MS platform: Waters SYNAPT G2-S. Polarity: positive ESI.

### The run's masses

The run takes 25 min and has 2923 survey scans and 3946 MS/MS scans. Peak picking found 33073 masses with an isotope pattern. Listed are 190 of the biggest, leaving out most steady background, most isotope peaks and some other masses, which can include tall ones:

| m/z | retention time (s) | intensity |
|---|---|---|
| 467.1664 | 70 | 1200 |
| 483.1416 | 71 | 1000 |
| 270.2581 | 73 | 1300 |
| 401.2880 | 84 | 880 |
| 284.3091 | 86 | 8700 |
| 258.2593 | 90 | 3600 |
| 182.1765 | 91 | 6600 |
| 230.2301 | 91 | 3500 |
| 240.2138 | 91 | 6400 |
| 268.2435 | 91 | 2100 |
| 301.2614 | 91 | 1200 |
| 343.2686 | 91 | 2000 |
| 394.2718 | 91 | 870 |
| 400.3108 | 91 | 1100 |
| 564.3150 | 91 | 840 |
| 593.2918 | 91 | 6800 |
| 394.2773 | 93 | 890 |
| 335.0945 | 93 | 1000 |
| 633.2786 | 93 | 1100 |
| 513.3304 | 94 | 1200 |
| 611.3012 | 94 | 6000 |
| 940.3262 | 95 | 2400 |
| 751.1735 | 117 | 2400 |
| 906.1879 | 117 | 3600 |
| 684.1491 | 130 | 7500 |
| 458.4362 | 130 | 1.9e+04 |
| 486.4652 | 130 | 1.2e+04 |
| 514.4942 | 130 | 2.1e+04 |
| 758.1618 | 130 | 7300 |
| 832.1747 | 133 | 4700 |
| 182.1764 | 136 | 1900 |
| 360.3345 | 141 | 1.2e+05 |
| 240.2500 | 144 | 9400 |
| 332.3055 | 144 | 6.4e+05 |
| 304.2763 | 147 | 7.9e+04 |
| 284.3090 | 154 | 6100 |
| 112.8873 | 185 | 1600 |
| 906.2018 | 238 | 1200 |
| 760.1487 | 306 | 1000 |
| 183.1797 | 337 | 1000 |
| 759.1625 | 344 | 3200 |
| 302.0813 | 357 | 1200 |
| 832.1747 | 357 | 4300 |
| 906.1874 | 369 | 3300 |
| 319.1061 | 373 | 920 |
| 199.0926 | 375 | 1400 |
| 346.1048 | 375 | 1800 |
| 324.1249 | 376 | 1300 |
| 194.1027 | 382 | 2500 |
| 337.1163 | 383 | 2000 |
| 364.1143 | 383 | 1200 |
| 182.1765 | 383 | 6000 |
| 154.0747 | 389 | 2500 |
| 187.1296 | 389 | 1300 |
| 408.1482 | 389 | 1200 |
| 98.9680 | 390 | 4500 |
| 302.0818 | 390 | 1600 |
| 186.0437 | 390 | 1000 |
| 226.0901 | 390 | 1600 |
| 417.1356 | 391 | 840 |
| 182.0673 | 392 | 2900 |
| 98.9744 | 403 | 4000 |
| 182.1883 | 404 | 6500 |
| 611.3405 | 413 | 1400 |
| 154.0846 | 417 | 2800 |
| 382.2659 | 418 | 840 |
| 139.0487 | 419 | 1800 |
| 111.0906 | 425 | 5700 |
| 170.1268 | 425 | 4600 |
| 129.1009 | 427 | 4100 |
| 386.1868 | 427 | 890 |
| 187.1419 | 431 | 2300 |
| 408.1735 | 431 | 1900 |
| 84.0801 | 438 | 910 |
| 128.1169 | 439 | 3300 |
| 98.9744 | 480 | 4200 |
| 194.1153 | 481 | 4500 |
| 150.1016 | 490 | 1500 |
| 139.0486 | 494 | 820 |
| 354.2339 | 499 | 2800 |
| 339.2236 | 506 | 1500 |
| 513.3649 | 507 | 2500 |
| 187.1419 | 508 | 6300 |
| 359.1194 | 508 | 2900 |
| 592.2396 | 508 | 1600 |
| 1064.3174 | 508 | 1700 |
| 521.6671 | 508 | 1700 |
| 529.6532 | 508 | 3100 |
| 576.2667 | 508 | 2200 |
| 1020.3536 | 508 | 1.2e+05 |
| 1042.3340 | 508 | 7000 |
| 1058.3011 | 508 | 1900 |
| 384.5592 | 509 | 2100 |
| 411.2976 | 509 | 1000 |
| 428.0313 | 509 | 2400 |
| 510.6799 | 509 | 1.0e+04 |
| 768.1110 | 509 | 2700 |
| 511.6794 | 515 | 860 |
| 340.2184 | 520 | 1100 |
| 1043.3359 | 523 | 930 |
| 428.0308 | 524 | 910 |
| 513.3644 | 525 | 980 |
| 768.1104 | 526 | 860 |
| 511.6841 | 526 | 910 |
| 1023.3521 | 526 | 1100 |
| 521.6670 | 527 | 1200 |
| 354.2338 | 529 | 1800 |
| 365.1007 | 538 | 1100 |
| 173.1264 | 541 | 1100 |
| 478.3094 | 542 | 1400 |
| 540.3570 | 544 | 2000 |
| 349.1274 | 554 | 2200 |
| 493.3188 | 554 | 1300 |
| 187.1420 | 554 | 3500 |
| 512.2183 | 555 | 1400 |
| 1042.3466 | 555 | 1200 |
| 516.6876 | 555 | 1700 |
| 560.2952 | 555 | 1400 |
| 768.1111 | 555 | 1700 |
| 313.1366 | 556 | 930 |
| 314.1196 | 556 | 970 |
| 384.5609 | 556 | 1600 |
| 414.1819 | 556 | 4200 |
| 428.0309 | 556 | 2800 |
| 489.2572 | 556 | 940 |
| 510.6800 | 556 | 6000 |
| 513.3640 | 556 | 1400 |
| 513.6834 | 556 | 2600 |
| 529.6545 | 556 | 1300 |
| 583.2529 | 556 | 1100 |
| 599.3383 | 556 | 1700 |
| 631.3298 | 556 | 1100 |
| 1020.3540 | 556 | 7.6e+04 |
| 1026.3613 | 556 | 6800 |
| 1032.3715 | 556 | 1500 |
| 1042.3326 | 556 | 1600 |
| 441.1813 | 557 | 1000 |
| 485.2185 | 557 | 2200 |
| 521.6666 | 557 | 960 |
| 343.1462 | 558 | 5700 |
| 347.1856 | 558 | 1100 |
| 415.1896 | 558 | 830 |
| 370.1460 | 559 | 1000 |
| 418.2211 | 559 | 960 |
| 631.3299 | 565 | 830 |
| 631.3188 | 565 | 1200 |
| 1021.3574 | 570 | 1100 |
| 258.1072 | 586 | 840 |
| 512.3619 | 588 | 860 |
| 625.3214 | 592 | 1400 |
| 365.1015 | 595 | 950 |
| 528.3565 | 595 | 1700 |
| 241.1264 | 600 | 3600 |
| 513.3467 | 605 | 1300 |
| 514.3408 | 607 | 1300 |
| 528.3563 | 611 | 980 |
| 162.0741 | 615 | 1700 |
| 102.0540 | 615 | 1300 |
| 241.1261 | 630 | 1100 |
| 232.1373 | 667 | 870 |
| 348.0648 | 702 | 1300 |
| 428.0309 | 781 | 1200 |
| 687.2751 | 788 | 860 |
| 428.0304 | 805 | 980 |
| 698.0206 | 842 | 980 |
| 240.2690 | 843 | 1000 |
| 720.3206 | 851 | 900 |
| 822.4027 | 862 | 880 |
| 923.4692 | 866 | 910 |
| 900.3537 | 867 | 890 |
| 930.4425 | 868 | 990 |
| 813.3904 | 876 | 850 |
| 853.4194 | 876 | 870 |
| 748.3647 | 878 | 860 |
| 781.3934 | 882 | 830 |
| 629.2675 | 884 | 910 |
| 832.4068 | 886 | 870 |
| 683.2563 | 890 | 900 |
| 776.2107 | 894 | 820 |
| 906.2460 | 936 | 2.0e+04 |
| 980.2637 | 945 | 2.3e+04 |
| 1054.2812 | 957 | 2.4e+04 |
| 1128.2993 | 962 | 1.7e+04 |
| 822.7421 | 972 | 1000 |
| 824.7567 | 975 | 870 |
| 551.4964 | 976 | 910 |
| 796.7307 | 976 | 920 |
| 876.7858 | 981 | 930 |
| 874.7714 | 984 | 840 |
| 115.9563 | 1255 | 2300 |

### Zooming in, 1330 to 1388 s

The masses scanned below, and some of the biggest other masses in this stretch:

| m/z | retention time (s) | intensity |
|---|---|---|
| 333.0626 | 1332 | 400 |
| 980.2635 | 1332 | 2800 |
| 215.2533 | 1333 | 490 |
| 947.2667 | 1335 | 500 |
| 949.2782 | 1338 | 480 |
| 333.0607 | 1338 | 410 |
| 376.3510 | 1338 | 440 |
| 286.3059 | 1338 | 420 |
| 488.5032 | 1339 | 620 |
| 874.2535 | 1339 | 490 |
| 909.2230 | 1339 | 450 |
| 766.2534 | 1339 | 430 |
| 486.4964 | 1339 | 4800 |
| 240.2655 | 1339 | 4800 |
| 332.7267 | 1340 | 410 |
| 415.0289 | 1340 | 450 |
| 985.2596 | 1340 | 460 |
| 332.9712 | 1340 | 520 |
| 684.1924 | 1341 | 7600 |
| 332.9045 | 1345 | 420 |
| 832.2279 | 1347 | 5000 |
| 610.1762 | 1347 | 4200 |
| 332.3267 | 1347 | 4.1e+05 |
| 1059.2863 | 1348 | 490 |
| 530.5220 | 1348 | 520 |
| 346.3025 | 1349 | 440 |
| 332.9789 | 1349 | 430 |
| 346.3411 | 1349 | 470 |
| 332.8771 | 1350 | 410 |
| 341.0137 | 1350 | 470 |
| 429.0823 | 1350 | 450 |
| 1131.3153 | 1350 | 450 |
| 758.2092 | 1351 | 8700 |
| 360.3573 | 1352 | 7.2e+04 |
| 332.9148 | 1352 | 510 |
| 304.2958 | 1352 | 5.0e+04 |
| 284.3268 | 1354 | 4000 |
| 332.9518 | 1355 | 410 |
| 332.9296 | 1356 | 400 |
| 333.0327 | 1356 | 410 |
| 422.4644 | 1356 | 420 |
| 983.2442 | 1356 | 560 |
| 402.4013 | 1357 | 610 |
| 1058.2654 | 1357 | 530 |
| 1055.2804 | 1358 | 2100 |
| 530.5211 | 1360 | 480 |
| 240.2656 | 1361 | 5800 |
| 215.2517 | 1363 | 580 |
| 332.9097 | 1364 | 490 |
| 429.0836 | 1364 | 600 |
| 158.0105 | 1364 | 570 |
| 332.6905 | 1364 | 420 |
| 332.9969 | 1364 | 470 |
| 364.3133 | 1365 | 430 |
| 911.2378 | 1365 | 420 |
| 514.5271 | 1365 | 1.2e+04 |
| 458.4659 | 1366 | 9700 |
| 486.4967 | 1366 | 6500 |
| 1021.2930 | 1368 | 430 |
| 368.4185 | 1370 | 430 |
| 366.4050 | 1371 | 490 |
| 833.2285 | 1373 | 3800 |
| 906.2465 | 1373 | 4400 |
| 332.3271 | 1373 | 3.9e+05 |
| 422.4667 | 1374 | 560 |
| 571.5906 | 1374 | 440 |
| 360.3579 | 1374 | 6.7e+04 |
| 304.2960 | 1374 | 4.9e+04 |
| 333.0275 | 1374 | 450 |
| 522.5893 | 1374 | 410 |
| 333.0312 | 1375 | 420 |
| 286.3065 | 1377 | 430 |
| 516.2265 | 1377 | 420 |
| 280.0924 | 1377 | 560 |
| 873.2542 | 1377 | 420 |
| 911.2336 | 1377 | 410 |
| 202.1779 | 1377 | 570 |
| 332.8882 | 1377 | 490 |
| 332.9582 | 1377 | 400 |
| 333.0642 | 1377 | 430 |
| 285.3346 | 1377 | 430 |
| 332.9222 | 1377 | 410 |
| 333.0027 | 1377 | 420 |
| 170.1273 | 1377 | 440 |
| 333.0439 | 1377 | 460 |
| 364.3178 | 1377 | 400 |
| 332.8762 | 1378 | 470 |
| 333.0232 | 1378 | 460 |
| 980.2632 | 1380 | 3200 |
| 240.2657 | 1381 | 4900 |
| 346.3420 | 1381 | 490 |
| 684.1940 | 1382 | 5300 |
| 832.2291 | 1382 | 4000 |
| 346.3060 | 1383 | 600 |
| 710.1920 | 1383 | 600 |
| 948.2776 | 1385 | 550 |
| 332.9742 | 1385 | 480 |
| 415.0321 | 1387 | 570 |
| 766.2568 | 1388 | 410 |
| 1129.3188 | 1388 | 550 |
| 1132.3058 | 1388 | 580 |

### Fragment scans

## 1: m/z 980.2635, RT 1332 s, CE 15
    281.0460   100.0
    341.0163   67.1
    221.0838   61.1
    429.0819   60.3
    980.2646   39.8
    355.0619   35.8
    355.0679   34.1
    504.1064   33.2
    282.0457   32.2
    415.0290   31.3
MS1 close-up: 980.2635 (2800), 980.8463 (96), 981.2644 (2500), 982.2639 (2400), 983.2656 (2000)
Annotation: Likely siloxane background ion. A better scan would help confirm this.

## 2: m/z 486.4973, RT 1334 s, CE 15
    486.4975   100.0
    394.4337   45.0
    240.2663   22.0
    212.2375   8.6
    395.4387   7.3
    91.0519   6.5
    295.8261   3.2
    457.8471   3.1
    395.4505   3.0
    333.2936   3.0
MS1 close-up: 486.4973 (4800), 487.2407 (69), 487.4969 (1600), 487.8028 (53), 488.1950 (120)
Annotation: Ion formula probably C34H64N+. A better scan would help confirm this.

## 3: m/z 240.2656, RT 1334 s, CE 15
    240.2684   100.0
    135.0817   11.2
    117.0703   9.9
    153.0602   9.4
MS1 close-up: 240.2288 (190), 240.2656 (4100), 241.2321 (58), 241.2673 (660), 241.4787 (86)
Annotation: Ion formula probably C16H34N+. Possibly formed in the source.

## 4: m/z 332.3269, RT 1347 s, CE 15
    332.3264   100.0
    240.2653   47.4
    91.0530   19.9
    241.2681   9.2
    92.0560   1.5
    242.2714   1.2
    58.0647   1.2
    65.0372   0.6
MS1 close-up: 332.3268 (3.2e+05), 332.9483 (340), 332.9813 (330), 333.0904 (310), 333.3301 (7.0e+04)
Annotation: [M]+ of C23H42N: Benzyl-dimethyl-tetradecylammonium, CCCCCCCCCCCCCC[N+](C)(C)Cc1ccccc1, or an isomer much like it. A better scan would help confirm this.
Peak formulas, by exact mass: 91.0530 C7H7+; 240.2653 C16H34N+ (C7H8 lost); 332.3264 C23H42N+ (precursor)

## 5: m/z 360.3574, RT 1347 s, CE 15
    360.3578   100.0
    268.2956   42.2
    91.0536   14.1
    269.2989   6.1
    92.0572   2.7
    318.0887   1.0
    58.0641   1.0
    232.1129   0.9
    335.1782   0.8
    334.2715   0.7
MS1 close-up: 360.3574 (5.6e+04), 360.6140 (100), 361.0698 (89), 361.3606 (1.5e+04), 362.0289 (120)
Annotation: Tentative formulas, best first: C25H46N+ 0.25. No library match.

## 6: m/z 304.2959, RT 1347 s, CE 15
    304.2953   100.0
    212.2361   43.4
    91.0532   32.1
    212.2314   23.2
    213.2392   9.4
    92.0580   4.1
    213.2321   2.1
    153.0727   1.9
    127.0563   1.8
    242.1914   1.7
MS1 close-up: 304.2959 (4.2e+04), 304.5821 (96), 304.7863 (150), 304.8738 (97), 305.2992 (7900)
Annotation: Likely Benzododecinium, CCCCCCCCCCCC[N+](C)(C)Cc1ccccc1 or a close isomer (C21H38N, [M]+). A better scan would help confirm this.
Peak formulas, by exact mass: 91.0532 C7H7+; 212.2361 C14H30N+ (C7H8 lost); 304.2953 C21H38N+ (precursor)

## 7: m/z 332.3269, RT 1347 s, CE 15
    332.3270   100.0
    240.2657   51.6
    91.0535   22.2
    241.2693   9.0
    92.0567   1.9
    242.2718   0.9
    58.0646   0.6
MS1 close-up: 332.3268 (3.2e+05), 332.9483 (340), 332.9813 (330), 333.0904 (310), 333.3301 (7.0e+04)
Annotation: Likely Benzyl-dimethyl-tetradecylammonium, CCCCCCCCCCCCCC[N+](C)(C)Cc1ccccc1 or a close isomer (C23H42N, [M]+). Likely class: Benzene and substituted derivatives. A better scan would help confirm this.
Peak formulas, by exact mass: 91.0535 C7H7+; 240.2657 C16H34N+ (C7H8 lost); 332.3270 C23H42N+ (precursor)

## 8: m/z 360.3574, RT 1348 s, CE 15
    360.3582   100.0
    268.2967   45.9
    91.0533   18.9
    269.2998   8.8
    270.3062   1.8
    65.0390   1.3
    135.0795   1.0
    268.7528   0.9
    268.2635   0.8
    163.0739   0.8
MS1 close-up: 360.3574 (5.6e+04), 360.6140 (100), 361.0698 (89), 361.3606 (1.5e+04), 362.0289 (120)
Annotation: Likely Cetalkonium, CCCCCCCCCCCCCCCC[N+](C)(C)Cc1ccccc1 or a close isomer (C25H46N, [M]+).
Peak formulas, by exact mass: 91.0533 C7H7+; 268.2967 C18H38N+ (C7H8 lost); 360.3582 C25H46N+ (precursor)

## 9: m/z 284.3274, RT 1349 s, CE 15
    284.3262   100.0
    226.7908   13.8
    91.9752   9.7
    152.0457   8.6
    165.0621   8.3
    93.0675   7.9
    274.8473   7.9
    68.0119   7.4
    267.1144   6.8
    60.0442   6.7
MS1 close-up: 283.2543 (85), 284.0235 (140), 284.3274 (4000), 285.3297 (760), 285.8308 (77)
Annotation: By mass alone: 68.0119 C3H2NO+, 60.0442 C2H6NO+. Formula: undetermined. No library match.

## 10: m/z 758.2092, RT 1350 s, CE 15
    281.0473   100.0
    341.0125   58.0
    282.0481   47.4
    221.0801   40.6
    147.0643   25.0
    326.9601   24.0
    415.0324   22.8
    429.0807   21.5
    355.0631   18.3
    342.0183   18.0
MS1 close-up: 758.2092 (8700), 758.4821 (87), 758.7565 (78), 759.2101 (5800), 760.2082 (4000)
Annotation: Likely siloxane background ion.

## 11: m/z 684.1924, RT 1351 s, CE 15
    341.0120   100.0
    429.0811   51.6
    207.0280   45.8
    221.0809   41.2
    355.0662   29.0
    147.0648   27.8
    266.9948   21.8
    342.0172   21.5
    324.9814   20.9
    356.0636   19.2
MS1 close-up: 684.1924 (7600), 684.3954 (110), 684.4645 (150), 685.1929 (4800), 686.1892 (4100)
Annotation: Likely siloxane background ion. A better scan would help confirm this.

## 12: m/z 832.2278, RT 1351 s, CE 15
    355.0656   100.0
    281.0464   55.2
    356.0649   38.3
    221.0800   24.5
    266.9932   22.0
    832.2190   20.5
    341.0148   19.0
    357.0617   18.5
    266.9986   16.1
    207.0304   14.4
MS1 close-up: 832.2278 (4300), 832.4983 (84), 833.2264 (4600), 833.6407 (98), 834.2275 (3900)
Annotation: Likely siloxane background ion.

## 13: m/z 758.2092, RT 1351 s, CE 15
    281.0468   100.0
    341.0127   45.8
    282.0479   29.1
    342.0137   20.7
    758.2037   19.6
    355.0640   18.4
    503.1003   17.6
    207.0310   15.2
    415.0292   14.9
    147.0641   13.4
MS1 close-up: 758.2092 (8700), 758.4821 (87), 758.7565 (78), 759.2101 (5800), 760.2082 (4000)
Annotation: Likely siloxane background ion.

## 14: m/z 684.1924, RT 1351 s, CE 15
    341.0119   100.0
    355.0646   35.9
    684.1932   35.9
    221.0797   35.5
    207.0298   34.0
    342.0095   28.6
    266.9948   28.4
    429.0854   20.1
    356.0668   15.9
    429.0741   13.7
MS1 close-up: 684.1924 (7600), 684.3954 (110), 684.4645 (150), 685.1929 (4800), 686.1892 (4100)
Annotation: Likely siloxane background ion.

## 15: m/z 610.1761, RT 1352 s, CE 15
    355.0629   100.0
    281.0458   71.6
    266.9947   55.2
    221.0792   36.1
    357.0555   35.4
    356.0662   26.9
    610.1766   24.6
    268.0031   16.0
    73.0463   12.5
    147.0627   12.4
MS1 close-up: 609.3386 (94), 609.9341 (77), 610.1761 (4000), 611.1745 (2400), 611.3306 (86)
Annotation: Likely siloxane background ion. A better scan would help confirm this.

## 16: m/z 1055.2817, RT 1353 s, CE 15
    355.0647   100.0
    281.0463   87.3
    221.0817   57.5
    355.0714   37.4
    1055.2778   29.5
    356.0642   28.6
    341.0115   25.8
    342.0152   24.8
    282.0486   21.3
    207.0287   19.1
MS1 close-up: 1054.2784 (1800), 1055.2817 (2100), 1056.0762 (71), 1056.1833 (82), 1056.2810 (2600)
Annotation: Likely siloxane background ion. A better scan would help confirm this.

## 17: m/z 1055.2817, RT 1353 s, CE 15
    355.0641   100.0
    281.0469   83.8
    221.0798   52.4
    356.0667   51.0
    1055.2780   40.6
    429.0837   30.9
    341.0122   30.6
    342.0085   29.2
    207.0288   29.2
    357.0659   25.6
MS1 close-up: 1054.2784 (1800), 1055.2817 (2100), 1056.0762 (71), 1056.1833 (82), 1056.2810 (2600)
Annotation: Likely siloxane background ion. A better scan would help confirm this.

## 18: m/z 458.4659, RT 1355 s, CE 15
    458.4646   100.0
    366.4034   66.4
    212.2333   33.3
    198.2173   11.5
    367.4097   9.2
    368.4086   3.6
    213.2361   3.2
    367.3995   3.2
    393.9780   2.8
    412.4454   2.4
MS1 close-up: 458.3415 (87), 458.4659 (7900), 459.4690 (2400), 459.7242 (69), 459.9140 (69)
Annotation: Ion formula probably C32H60N+. A better scan would help confirm this. Some main peaks are unassigned, so the spectrum may be mixed.

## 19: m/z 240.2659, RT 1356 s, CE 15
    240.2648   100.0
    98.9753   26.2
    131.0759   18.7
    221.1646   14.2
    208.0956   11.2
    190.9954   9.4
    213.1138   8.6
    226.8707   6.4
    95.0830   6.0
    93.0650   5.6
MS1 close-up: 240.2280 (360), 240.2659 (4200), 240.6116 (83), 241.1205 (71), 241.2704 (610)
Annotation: Composition C16H34N+; not identified further. Possibly formed in the source.

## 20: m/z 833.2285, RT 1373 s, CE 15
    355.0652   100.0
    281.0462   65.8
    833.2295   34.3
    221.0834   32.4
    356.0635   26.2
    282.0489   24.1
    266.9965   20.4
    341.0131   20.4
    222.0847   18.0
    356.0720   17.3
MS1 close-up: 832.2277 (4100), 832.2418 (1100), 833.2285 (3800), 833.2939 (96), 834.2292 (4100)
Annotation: Likely siloxane background ion.

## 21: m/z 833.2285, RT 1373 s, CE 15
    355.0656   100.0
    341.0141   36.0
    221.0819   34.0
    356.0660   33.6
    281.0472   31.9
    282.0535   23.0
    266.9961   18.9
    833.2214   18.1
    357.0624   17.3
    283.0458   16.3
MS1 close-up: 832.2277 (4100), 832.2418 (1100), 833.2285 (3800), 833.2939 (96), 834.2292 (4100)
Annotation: Likely siloxane background ion. A better scan would help confirm this.

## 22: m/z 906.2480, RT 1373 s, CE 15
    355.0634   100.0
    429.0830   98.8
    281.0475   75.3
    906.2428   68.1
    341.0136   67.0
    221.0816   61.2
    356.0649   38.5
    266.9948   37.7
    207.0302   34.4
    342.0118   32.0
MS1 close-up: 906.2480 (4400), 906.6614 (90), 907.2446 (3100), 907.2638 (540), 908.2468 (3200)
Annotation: Likely siloxane background ion. A better scan would help confirm this.

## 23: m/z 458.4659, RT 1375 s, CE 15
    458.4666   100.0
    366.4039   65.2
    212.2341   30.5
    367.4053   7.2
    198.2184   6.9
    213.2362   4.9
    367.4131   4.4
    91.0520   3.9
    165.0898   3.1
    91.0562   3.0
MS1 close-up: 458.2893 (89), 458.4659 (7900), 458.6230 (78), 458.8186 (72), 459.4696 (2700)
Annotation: Tentatively benzyl-didodecyl-methylazanium, CCCCCCCCCCCC[N+](C)(CCCCCCCCCCCC)Cc1ccccc1 or a related isomer (C32H60N, [M]+). A better scan would help confirm this.
Peak formulas, by exact mass: 91.0520 C7H7+; 198.2184 C13H28N+; 212.2341 C14H30N+; 366.4039 C25H52N+ (C7H8 lost); 458.4666 C32H60N+ (precursor)

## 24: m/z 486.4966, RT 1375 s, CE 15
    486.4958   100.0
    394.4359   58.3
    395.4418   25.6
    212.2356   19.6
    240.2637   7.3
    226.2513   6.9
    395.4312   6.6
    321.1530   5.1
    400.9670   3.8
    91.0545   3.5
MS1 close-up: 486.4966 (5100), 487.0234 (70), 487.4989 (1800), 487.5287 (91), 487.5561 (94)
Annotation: C34H64N+; most likely C34H64N as [M]+. No structure assigned. A better scan would help confirm this.
Peak formulas, by exact mass: 91.0545 C7H7+; 212.2356 C14H30N+; 226.2513 C15H32N+; 394.4359 C27H56N+ (C7H8 lost); 486.4958 C34H64N+ (precursor)
Possible structures for C34H64N [M]+ (probability): benzyl-methyl-di(tridecyl)azanium, CCCCCCCCCCCCC[N+](C)(CCCCCCCCCCCCC)Cc1ccccc1 (0.16); CCCCCCCCCCCCCC[N+](C)(CCCCCCCCCCCC)Cc1ccccc1 (in silico) (0.12); none of these (0.72)

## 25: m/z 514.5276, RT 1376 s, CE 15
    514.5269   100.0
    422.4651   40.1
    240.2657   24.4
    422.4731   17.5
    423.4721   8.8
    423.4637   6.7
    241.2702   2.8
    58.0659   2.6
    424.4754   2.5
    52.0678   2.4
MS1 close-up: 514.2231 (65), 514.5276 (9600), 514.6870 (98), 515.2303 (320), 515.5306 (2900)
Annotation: Ion formula probably C36H68N+. A better scan would help confirm this.

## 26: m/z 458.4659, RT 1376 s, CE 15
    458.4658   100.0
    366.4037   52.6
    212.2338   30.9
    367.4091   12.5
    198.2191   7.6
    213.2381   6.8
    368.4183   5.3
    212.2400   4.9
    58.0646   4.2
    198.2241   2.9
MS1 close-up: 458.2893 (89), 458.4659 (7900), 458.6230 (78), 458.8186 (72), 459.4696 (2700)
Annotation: Tentatively benzyl-didodecyl-methylazanium, CCCCCCCCCCCC[N+](C)(CCCCCCCCCCCC)Cc1ccccc1 or a related isomer (C32H60N, [M]+). A better scan would help confirm this.
Peak formulas, by exact mass: 58.0646 C3H8N+; 198.2191 C13H28N+; 366.4037 C25H52N+ (C7H8 lost); 458.4658 C32H60N+ (precursor)

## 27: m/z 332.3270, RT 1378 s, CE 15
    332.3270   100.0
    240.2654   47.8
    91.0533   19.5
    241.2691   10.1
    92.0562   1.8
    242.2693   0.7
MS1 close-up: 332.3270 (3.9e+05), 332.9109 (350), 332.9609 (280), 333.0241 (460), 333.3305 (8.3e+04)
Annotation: Likely Benzyl-dimethyl-tetradecylammonium, CCCCCCCCCCCCCC[N+](C)(C)Cc1ccccc1 or a close isomer (C23H42N, [M]+). Likely class: Benzene and substituted derivatives. A better scan would help confirm this.
Peak formulas, by exact mass: 91.0533 C7H7+; 240.2654 C16H34N+ (C7H8 lost); 332.3270 C23H42N+ (precursor)

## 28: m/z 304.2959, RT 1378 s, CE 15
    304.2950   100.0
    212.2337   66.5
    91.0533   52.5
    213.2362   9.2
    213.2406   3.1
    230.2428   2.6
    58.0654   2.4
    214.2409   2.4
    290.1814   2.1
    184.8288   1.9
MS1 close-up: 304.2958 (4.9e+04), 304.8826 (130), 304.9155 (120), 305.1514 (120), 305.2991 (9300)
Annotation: Composition C21H38N+; not identified further. A better scan would help confirm this.

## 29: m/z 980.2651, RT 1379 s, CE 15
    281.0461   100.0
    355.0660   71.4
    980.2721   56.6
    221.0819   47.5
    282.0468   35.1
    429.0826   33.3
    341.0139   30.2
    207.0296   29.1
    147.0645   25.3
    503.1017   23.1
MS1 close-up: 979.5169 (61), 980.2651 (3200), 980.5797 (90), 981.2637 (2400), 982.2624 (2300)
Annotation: Likely siloxane background ion. A better scan would help confirm this.

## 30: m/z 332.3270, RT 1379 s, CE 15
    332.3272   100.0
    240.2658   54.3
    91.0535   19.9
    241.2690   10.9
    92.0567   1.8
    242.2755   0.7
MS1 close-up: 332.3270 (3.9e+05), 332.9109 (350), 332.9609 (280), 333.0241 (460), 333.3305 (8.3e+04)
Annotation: [M]+ of C23H42N: Benzyl-dimethyl-tetradecylammonium, CCCCCCCCCCCCCC[N+](C)(C)Cc1ccccc1, or an isomer much like it. Likely class: Benzene and substituted derivatives. A better scan would help confirm this.
Peak formulas, by exact mass: 91.0535 C7H7+; 240.2658 C16H34N+ (C7H8 lost); 332.3272 C23H42N+ (precursor)

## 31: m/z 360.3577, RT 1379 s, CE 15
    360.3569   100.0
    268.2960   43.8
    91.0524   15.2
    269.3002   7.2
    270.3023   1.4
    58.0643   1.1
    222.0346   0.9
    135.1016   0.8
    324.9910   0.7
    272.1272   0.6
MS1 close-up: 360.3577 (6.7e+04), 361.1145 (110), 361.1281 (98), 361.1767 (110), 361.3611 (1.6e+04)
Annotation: Likely Cetalkonium, CCCCCCCCCCCCCCCC[N+](C)(C)Cc1ccccc1 or a close isomer (C25H46N, [M]+).
Peak formulas, by exact mass: 91.0524 C7H7+; 268.2960 C18H38N+ (C7H8 lost); 360.3569 C25H46N+ (precursor)

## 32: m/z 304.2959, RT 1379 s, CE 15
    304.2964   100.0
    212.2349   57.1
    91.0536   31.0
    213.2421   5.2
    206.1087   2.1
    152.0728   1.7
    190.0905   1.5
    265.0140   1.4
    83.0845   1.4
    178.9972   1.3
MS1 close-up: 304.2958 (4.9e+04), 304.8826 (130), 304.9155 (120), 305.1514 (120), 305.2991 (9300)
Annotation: Tentatively Benzododecinium, CCCCCCCCCCCC[N+](C)(C)Cc1ccccc1 or a related isomer (C21H38N, [M]+).
Peak formulas, by exact mass: 91.0536 C7H7+; 212.2349 C14H30N+ (C7H8 lost); 304.2964 C21H38N+ (precursor)

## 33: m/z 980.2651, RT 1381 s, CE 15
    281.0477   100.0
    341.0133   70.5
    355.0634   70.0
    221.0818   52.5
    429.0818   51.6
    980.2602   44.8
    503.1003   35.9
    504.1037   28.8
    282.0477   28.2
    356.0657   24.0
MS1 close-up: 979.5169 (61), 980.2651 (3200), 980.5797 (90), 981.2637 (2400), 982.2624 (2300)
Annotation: Likely siloxane background ion. A better scan would help confirm this.

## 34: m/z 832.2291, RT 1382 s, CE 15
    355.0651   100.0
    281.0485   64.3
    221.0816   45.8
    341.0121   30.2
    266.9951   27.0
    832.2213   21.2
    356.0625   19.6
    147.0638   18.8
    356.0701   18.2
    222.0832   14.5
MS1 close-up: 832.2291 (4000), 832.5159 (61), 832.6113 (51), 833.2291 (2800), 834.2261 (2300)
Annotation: Likely siloxane background ion.

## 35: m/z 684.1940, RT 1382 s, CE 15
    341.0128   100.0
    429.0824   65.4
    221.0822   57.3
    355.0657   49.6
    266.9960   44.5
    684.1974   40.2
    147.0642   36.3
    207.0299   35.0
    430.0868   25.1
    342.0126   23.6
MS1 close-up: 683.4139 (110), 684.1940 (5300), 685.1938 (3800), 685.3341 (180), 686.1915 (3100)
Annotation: Likely siloxane background ion. A better scan would help confirm this.

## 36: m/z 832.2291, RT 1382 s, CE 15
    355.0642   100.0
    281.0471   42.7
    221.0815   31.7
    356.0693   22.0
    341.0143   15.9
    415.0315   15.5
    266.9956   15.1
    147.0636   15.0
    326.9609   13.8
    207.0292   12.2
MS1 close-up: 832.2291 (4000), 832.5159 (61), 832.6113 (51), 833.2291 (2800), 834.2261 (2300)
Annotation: Likely siloxane background ion.

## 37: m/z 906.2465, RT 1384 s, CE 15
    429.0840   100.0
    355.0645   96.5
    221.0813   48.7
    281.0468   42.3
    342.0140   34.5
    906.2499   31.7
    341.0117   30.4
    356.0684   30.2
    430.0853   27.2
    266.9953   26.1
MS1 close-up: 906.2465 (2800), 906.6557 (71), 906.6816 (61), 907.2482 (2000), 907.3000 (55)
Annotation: Likely siloxane background ion. A better scan would help confirm this.

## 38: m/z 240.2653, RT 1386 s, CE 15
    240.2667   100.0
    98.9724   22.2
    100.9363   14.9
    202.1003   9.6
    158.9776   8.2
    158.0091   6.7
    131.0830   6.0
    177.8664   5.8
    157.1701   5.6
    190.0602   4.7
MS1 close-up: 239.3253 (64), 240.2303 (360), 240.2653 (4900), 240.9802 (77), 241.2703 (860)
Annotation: Composition C16H34N+; not identified further. Possibly formed in the source.

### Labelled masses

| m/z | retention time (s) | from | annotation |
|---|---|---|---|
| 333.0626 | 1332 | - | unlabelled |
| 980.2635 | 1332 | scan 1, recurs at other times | probably a siloxane background ion (perhaps background, or a peak's tail) |
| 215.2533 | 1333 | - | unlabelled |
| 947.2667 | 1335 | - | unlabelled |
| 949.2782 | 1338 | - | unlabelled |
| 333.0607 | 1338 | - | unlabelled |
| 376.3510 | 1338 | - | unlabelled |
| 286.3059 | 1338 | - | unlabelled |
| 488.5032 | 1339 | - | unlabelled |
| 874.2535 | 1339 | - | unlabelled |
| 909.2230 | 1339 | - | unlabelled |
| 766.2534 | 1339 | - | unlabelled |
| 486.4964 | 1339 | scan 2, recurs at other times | tentatively C34H64N+ (perhaps background, or a peak's tail) |
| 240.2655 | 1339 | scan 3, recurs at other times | tentatively C16H34N+ (perhaps background, or a peak's tail) |
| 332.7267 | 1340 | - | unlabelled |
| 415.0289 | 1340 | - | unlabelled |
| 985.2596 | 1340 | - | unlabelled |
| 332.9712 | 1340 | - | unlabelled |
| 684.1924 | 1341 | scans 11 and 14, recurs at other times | probably a siloxane background ion (perhaps background, or a peak's tail) |
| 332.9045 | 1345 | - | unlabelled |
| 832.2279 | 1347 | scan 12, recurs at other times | probably a siloxane background ion (perhaps background, or a peak's tail) |
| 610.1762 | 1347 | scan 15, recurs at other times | probably a siloxane background ion (perhaps background, or a peak's tail) |
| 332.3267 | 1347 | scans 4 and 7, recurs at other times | likely Benzyl-dimethyl-tetradecylammonium or an isomer, C23H42N [M]+, usually a lab contaminant (perhaps background, or a peak's tail) |
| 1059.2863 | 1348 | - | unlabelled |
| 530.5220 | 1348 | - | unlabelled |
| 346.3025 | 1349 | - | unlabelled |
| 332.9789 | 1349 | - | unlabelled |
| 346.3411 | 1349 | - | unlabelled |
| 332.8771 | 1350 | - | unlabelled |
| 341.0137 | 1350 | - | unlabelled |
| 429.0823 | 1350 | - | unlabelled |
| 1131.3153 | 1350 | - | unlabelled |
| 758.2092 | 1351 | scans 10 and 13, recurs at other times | probably a siloxane background ion (perhaps background, or a peak's tail) |
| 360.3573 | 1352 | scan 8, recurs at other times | likely Cetalkonium or an isomer, C25H46N [M]+, usually a lab contaminant (perhaps background, or a peak's tail) |
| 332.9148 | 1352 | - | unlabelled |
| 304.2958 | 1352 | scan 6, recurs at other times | likely Benzododecinium or an isomer, C21H38N [M]+, usually a lab contaminant (perhaps background, or a peak's tail) |
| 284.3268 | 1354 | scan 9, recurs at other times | unlabelled (perhaps background, or a peak's tail) |
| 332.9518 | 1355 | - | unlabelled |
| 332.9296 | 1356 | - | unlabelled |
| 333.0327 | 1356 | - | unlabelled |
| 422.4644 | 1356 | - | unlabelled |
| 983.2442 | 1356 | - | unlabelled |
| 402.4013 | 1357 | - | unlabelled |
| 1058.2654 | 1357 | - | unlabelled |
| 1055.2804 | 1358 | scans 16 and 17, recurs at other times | probably a siloxane background ion (perhaps background, or a peak's tail) |
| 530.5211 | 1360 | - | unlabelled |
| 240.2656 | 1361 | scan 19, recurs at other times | probably C16H34N+ (perhaps background, or a peak's tail) |
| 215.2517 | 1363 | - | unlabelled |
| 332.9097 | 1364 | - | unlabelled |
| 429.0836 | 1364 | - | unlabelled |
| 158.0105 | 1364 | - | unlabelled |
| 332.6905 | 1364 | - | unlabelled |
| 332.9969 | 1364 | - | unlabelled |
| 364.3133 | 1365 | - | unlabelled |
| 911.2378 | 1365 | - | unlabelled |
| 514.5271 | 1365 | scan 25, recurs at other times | tentatively C36H68N+ (perhaps background, or a peak's tail) |
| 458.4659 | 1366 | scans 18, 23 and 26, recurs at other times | tentatively benzyl-didodecyl-methylazanium or an isomer, C32H60N [M]+, usually a lab contaminant (perhaps background, or a peak's tail) |
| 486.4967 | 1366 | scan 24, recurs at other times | probably C34H64N [M]+ (perhaps background, or a peak's tail) |
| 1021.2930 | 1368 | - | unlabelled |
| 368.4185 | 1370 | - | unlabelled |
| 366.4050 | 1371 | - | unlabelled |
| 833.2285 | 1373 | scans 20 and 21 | probably a siloxane background ion |
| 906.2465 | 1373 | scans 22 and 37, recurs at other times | probably a siloxane background ion (perhaps background, or a peak's tail) |
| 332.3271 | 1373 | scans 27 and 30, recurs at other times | likely Benzyl-dimethyl-tetradecylammonium or an isomer, C23H42N [M]+, usually a lab contaminant (perhaps background, or a peak's tail) |
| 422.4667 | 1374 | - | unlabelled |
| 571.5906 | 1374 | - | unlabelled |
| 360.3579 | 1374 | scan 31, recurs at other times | likely Cetalkonium or an isomer, C25H46N [M]+, usually a lab contaminant (perhaps background, or a peak's tail) |
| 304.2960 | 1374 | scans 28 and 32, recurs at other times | tentatively Benzododecinium or an isomer, C21H38N [M]+, usually a lab contaminant (perhaps background, or a peak's tail) |
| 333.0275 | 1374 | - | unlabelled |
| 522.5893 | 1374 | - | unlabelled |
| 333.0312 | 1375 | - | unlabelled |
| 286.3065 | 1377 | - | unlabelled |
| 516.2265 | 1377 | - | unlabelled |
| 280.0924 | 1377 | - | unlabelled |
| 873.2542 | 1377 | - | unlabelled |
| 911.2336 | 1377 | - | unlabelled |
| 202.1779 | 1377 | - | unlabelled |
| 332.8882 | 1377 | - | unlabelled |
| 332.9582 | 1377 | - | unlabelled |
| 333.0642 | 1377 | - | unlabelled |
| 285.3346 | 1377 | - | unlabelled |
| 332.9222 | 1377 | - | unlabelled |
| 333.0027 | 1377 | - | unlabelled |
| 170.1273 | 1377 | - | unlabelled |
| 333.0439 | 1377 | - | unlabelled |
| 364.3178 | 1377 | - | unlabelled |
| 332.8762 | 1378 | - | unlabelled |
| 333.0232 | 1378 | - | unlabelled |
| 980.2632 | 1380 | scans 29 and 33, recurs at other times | probably a siloxane background ion (perhaps background, or a peak's tail) |
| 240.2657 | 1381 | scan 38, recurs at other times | probably C16H34N+ (perhaps background, or a peak's tail) |
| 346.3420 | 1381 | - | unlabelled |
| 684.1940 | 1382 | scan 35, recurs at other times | probably a siloxane background ion (perhaps background, or a peak's tail) |
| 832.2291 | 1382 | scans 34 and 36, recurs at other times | probably a siloxane background ion (perhaps background, or a peak's tail) |
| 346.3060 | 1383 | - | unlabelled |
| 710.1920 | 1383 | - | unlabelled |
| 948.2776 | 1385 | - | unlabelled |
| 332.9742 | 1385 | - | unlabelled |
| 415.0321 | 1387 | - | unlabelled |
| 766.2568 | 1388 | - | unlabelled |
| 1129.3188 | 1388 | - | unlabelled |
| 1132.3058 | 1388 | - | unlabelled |